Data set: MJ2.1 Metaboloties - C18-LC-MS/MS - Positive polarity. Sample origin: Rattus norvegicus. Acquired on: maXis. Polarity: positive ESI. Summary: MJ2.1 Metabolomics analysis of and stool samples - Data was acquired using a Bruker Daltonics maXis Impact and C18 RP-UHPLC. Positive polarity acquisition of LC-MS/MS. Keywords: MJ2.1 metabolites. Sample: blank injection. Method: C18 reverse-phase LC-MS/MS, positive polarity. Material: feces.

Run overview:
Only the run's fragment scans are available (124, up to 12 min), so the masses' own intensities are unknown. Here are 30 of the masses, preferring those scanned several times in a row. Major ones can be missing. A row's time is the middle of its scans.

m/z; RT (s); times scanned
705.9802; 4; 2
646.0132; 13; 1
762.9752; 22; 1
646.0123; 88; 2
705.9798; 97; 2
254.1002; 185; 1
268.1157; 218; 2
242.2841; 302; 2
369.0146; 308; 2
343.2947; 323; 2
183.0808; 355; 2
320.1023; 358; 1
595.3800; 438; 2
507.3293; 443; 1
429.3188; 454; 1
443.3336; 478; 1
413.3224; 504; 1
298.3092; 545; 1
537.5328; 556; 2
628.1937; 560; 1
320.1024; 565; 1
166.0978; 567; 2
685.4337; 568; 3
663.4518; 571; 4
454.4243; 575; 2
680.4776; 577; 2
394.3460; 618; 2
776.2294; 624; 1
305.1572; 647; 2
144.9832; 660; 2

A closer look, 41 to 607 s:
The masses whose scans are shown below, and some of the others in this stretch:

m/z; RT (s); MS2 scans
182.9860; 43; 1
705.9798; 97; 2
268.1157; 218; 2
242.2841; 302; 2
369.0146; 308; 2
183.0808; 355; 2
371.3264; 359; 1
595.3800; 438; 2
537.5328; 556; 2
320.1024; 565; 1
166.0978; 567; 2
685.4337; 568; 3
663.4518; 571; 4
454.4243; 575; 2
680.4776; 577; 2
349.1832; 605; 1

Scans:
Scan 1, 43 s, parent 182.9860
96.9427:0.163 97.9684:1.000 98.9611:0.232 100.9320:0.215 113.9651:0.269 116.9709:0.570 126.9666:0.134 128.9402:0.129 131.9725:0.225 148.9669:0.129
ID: Likely inorganic or metal-containing ion.

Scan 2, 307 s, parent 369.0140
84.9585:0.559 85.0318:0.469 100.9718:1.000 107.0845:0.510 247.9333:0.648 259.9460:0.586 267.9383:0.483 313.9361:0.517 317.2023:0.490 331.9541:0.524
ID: Likely inorganic or metal-containing ion.

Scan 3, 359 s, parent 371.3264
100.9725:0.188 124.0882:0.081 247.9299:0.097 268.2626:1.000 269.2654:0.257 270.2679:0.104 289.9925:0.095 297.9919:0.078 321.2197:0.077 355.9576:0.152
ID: Best ion formula, uncertain: C21H43N2O3+.
Peak assignments: 268.2626 = C17H34NO+

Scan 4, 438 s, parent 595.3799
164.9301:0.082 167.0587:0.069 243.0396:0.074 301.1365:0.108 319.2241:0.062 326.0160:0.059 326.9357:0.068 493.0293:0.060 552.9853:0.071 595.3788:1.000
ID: Best ion formula, uncertain: C31H56NaO9+. This ion alone may not settle the call.

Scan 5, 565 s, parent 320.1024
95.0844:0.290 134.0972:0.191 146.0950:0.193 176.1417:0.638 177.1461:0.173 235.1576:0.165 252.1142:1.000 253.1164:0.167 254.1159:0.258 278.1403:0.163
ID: Low-mass fragments fit 134.0972 C9H12N+.

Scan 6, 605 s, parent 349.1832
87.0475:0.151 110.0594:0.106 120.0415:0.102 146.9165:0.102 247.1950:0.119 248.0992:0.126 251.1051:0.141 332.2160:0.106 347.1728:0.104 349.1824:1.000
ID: Best ion formula, uncertain: C18H23F2N4O+.

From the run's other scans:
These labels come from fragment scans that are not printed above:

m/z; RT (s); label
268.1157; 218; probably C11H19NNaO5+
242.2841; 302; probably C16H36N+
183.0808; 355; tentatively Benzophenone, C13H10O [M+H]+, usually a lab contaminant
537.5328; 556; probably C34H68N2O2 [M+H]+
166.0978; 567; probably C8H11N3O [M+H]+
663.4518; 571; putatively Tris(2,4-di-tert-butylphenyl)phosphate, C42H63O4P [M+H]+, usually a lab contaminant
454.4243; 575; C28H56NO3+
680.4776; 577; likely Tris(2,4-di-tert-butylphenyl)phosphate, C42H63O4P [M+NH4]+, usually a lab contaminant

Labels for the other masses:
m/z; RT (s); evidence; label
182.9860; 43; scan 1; probably an inorganic or metal-containing ion
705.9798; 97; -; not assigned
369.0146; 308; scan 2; probably an inorganic or metal-containing ion
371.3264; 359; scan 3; tentatively C21H43N2O3+
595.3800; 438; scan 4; tentatively C31H56NaO9+
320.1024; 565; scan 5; not assigned
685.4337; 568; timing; probably [M+Na]+ of the molecule that gives 663.4518 (putatively Tris(2,4-di-tert-butylphenyl)phosphate), usually a lab contaminant
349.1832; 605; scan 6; tentatively C18H23F2N4O+

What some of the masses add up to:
- At 571 s, 2 masses probably come from one molecule, putatively Tris(2,4-di-tert-butylphenyl)phosphate (C42H63O4P), usually a lab contaminant: 663.4518 [M+H]+ and 685.4337 [M+Na]+.